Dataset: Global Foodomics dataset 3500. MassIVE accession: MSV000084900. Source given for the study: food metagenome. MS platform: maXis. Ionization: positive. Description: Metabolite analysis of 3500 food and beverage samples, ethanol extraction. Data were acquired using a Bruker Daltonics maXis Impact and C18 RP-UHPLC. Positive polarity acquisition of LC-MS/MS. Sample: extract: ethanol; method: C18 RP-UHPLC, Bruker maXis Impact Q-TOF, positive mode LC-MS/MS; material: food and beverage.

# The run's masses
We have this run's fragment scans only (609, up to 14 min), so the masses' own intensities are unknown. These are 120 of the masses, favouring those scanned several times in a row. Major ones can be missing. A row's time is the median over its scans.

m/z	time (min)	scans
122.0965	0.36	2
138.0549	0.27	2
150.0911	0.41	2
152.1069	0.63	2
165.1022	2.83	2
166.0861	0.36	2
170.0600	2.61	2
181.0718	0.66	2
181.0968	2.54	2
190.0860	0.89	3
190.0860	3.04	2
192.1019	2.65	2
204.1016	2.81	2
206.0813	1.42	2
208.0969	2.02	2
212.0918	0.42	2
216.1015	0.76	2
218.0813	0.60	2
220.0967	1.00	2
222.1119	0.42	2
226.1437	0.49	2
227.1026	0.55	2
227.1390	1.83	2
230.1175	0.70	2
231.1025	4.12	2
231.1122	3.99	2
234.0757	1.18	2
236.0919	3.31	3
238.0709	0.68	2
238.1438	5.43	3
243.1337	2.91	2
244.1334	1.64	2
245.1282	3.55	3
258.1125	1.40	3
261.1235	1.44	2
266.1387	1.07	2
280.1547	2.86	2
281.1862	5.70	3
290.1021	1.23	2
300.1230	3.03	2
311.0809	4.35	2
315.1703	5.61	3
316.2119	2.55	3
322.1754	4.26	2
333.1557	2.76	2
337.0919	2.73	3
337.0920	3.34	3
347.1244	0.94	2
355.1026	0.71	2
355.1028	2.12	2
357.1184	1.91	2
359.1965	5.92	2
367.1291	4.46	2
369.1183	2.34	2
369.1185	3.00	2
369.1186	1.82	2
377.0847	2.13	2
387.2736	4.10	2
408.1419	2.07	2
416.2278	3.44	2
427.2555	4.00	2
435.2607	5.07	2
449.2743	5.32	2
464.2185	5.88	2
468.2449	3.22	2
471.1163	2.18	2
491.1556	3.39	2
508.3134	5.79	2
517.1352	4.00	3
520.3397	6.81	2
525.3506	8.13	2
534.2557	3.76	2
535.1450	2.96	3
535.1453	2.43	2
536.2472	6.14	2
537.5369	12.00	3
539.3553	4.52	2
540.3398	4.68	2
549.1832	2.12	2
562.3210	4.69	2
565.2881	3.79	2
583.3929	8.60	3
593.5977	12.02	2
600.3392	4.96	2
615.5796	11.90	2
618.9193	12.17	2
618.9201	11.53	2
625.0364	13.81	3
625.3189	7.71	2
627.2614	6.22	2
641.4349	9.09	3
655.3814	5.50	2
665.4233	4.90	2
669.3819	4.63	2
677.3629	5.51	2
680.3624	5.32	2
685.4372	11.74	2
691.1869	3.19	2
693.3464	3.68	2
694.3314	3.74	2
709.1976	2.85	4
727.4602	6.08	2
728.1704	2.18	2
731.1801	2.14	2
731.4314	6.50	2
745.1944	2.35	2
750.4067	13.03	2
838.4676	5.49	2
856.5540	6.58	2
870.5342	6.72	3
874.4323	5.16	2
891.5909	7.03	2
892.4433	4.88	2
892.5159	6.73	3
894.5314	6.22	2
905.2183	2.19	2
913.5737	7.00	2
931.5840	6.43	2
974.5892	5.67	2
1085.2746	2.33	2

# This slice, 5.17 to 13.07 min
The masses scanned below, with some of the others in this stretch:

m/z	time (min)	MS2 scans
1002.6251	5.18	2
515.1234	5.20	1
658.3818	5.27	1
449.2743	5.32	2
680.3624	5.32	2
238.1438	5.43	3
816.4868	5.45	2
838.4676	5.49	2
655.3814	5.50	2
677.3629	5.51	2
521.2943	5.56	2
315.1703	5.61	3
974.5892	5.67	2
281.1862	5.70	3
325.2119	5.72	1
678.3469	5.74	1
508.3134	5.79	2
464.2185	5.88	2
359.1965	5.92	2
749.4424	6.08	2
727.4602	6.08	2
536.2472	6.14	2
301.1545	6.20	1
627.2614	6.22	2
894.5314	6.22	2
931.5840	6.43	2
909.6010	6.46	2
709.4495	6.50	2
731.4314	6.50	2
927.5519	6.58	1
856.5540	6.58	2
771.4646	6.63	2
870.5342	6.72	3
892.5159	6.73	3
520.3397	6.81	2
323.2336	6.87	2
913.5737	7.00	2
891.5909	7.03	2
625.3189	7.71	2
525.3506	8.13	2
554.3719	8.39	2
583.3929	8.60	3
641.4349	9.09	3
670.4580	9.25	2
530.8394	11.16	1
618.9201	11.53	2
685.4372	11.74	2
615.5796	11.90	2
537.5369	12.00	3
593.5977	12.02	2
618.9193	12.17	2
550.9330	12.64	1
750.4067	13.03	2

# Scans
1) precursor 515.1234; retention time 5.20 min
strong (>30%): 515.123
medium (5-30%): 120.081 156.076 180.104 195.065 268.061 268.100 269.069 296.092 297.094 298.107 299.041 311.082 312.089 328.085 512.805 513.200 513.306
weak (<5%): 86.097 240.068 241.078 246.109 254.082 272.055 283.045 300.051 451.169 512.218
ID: Fragments with one fitting formula: 156.076 C6H10N3O2+, 120.081 C8H10N+. Commonly read as 120.081 (phenylalanine immonium), though other structures fit.

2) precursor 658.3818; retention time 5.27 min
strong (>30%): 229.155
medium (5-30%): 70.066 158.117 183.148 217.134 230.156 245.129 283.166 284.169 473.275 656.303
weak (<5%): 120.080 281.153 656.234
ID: Ion C34H52N5O8+, likely [M+H]+ of C34H51N5O8; structure open. Confidence 0.73.
Annotated peaks: 473.275: C25H37N4O5+ (C9H15NO3 lost); 283.166: C14H23N2O4+; 281.153: C19H21O2+; 245.129: C14H17N2O2+; 229.155: C11H21N2O3+; 217.134: C13H17N2O+; 183.148: C10H19N2O+; 158.117: C8H16NO2+; 120.080: C8H10N+

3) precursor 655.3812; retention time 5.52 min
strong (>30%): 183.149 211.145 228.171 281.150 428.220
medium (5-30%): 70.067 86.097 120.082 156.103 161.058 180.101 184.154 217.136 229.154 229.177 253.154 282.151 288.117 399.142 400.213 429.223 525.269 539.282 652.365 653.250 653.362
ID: Ion C34H51N6O7+, likely [M+H]+ of C34H50N6O7; structure open. Confidence 0.84.
Annotated peaks: 525.269: C28H37N4O6+ (C6H14N2O lost); 428.220: C25H32O6+•; 400.213: C23H30NO5+; 281.150: C14H21N2O4+; 253.154: C13H21N2O3+; 228.171: C11H22N3O2+; 211.145: C11H19N2O2+; 183.149: C10H19N2O+; 156.103: C8H14NO2+; 86.097: C5H12N+

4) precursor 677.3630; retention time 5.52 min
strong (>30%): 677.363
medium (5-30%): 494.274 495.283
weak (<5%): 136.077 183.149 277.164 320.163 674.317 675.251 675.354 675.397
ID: Appears at about the same time as scan 3, and the two masses fit one molecule, C34H50N6O7, as [M+H]+ there and [M+Na]+ here. That would make the ion C34H50N6NaO7+.
Annotated peaks: 677.363: C34H50N6NaO7+ precursor; 494.274: C25H37N5NaO4+ (C9H13NO3 lost); 320.163: C21H22NO2+; 183.149: C10H19N2O+

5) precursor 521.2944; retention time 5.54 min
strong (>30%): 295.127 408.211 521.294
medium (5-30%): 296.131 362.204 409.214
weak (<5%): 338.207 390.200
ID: Ion C24H42N4NaO7+, likely [M+Na]+ of C24H42N4O7; structure open. Confidence 0.94. Likely class: Carboxylic acids and derivatives.
Annotated peaks: 521.294: C24H42N4NaO7+ precursor; 408.211: C18H31N3NaO6+ (C6H11NO lost); 390.200: C18H29N3NaO5+ (C6H13NO2 lost); 362.204: C17H29N3NaO4+ (C7H13NO3 lost); 338.207: C17H28N3O4+ (C7H14NNaO3 lost); 295.127: C12H20N2NaO5+

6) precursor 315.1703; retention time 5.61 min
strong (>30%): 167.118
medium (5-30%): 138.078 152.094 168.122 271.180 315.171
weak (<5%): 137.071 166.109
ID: Ion formula probably C18H23N2O3+. Confidence 0.59.
Annotated peaks: 315.171: C18H23N2O3+ precursor; 271.180: C17H23N2O+ (CO2 lost); 167.118: C9H15N2O+ (C9H8O2 lost); 138.078: C7H10N2O+•; 137.071: C7H9N2O+ (C11H14O2 lost)

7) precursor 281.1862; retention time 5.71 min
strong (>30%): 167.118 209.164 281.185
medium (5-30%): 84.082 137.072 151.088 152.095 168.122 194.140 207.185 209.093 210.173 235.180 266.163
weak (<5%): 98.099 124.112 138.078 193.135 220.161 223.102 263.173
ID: Ion C15H25N2O3+, likely [M+H]+ of C15H24N2O3; structure open. Confidence 0.85.
Annotated peaks: 281.185: C15H25N2O3+ precursor; 266.163: C14H22N2O3+•; 235.180: C14H23N2O+ (CH2O2 lost); 209.164: C12H21N2O+ (C3H4O2 lost); 209.093: C10H13N2O3+ (C5H12 lost); 207.185: C13H23N2+ (C2H2O3 lost); 167.118: C9H15N2O+ (C6H10O2 lost); 152.095: C8H12N2O+•; 124.112: C8H14N+ (C7H11NO3 lost)

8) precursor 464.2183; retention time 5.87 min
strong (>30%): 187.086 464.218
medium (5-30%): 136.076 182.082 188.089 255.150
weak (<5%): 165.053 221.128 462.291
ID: Ion C26H30N3O5+, likely [M+H]+ of C26H29N3O5; structure open. Confidence 0.71. Likely class: Carboxylic acids and derivatives.
Annotated peaks: 464.218: C26H30N3O5+ precursor; 255.150: C16H19N2O+; 221.128: C12H17N2O2+; 187.086: C11H11N2O+; 182.082: C9H12NO3+; 136.076: C8H10NO+

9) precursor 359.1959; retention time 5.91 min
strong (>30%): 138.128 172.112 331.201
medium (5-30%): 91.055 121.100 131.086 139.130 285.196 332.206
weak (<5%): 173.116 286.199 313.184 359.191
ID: Ion C20H27N2O4+, likely [M+H]+ of C20H26N2O4; structure open. Confidence 0.90.
Annotated peaks: 331.201: C19H27N2O3+ (CO lost); 285.196: C18H25N2O+ (C2H2O3 lost); 172.112: C12H14N+ (C8H13NO4 lost); 138.128: C9H16N+; 131.086: C10H11+; 121.100: C9H13+

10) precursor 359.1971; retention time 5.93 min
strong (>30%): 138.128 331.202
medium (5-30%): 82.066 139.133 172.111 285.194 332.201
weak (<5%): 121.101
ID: Ion C20H27N2O4+, likely [M+H]+ of C20H26N2O4; structure open. Confidence 0.90.
Annotated peaks: 331.202: C19H27N2O3+ (CO lost); 172.111: C12H14N+ (C8H13NO4 lost); 138.128: C9H16N+; 121.101: C9H13+; 82.066: C5H8N+

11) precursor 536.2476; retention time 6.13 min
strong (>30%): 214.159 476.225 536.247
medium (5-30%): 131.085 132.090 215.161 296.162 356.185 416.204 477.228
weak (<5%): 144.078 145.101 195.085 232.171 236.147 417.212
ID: Losses from the precursor: C2H4O2 to 476.225, C6H12O6 to 356.185. Fragments with one fitting formula: 145.101 C11H13+, 131.085 C10H11+.

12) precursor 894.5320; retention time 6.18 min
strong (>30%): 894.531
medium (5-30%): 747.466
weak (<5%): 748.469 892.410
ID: Ion C45H73N7NaO10+, likely [M+Na]+ of C45H73N7O10; structure open. Another ion of the same compound would help confirm this. Confidence 0.74.
Annotated peaks: 894.531: C45H73N7NaO10+ precursor; 748.469: C38H67N3NaO10+ (C7H6N4 lost)

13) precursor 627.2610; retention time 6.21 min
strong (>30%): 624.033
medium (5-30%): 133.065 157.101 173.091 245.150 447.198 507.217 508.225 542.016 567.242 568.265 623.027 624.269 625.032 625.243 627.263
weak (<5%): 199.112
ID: Losses from the precursor: C6H12O6 to 447.198. Fragments with one fitting formula: 157.101 C12H13+.

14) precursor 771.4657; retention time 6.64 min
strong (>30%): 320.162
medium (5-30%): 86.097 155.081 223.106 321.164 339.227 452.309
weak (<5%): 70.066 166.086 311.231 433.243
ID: Ion formula probably C40H63N6O9+. Confidence 0.60.
Annotated peaks: 452.309: C19H42N5O7+; 339.227: C18H31N2O4+; 166.086: C9H12NO2+; 155.081: C7H11N2O2+; 86.097: C5H12N+; 70.066: C4H8N+

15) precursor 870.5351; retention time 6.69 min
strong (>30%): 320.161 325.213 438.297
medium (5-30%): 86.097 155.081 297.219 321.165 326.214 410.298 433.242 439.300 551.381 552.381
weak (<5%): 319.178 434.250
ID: Ion formula probably C45H72N7O10+. Confidence 0.64.
Annotated peaks: 433.242: C21H37O9+; 410.298: C17H40N5O6+; 297.219: C19H27N3+•; 155.081: C7H11N2O2+; 86.097: C5H12N+

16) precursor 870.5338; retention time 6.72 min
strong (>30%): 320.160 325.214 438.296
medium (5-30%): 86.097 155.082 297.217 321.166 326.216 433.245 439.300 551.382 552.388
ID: Ion formula probably C45H72N7O10+. Confidence 0.64.
Annotated peaks: 433.245: C22H33N4O5+; 325.214: C18H25N6+; 320.160: C16H22N3O4+; 297.217: C16H29N2O3+; 155.082: C7H11N2O2+; 86.097: C5H12N+

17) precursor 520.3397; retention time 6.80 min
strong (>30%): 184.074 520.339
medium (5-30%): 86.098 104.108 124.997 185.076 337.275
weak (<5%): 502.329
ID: [M+H]+ of LPC 18:2, C26H50NO7P (rule-based lipid annotation).
Annotated peaks: 520.339: C26H51NO7P+ precursor; 502.329: C26H49NO6P+ (H2O lost); 184.074: C5H15NO4P+; 104.108: C5H14NO+

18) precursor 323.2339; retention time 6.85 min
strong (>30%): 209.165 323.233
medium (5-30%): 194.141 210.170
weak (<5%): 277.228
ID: Ion formula probably C18H31N2O3+. Confidence 0.64.
Annotated peaks: 323.233: C18H31N2O3+ precursor; 277.228: C17H29N2O+ (CH2O2 lost); 209.165: C12H21N2O+ (C6H10O2 lost)

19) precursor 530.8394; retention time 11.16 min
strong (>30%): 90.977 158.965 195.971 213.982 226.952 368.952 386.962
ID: Likely inorganic or metal-containing ion. Confidence 0.65.

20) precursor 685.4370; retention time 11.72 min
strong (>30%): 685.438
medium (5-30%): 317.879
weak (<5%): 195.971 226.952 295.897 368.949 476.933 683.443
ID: The ion is C42H63NaO4P+. Another ion of the same compound would help confirm this.

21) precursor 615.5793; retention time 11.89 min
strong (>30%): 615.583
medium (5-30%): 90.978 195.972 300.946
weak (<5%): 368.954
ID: Likely inorganic or metal-containing ion. Confidence 0.65.

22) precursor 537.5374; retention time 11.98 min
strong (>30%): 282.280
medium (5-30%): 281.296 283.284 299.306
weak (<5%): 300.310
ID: The ion is C34H69N2O2+.

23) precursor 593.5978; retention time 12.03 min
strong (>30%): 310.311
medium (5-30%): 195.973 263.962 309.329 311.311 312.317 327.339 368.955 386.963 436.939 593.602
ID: Likely CCCCCCCCCCCCCCCCCC(=O)NCCNC(=O)CCCCCCCCCCCCCCCCC or a close isomer (C38H76N2O2, [M+H]+). Confidence 0.74. Likely class: Fatty Acyls.
Annotated peaks: 593.602: C38H77N2O2+ precursor; 310.311: C20H40NO+

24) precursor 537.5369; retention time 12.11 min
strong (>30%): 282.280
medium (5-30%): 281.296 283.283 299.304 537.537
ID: The ion is C34H69N2O2+.

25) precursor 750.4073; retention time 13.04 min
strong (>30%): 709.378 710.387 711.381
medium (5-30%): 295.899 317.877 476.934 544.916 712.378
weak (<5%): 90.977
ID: Candidate ion formulas, none certain: C39H60NO13+, score 0.14.

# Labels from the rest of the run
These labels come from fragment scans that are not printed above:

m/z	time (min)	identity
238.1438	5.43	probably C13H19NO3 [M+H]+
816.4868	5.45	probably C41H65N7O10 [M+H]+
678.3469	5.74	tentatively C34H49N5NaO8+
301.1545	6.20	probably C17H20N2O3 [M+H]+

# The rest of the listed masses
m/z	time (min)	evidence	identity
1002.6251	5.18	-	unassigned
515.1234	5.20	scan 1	unassigned
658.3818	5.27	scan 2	probably C34H51N5O8 [M+H]+
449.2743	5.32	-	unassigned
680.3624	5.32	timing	probably [M+Na]+ of the molecule that gives 658.3818 (C34H51N5O8)
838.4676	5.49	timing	probably [M+Na]+ of the molecule that gives 816.4868 (C41H65N7O10)
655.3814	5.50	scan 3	probably C34H50N6O7 [M+H]+
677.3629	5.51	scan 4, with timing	probably [M+Na]+ of the molecule that gives 655.3814 (C34H50N6O7)
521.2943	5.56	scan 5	probably C24H42N4O7 [M+Na]+
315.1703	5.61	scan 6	tentatively C18H23N2O3+
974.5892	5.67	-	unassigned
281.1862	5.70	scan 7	probably C15H24N2O3 [M+H]+
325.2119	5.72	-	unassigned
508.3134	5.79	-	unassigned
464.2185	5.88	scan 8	probably C26H29N3O5 [M+H]+
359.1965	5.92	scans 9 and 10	probably C20H26N2O4 [M+H]+
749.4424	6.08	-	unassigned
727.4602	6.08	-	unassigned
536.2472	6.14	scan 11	unassigned
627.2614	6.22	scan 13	unassigned
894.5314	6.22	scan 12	probably C45H73N7O10 [M+Na]+
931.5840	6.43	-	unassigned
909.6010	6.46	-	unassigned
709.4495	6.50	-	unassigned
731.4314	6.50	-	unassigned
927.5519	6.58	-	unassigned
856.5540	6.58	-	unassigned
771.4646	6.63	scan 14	tentatively C40H63N6O9+
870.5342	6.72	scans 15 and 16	tentatively C45H72N7O10+
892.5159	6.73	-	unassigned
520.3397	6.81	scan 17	LPC 18:2, C26H50NO7P [M+H]+
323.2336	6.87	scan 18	tentatively C18H31N2O3+
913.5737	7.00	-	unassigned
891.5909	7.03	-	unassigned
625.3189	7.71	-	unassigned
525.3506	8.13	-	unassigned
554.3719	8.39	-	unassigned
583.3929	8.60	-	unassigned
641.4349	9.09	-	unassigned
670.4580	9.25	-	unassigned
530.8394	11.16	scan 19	probably an inorganic or metal-containing ion
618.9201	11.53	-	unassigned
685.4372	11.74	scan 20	probably C42H63NaO4P+
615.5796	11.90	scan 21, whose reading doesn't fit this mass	unassigned
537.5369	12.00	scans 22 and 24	probably C34H69N2O2+
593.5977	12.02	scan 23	likely CCCCCCCCCCCCCCCCCC(=O)NCCNC(=O)CCCCCCCCCCCCCCCCC or an isomer, C38H76N2O2 [M+H]+, usually a lab contaminant
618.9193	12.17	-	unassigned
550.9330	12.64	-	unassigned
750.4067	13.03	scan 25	unassigned

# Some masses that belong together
- At 5.27 min, 2 masses probably come from one molecule, C34H51N5O8: 658.3818 [M+H]+ and 680.3624 [M+Na]+.
- At 5.45 min, 2 masses probably come from one molecule, C41H65N7O10: 816.4868 [M+H]+ and 838.4676 [M+Na]+.
- At 5.50 min, 2 masses probably come from one molecule, C34H50N6O7: 655.3814 [M+H]+ and 677.3629 [M+Na]+.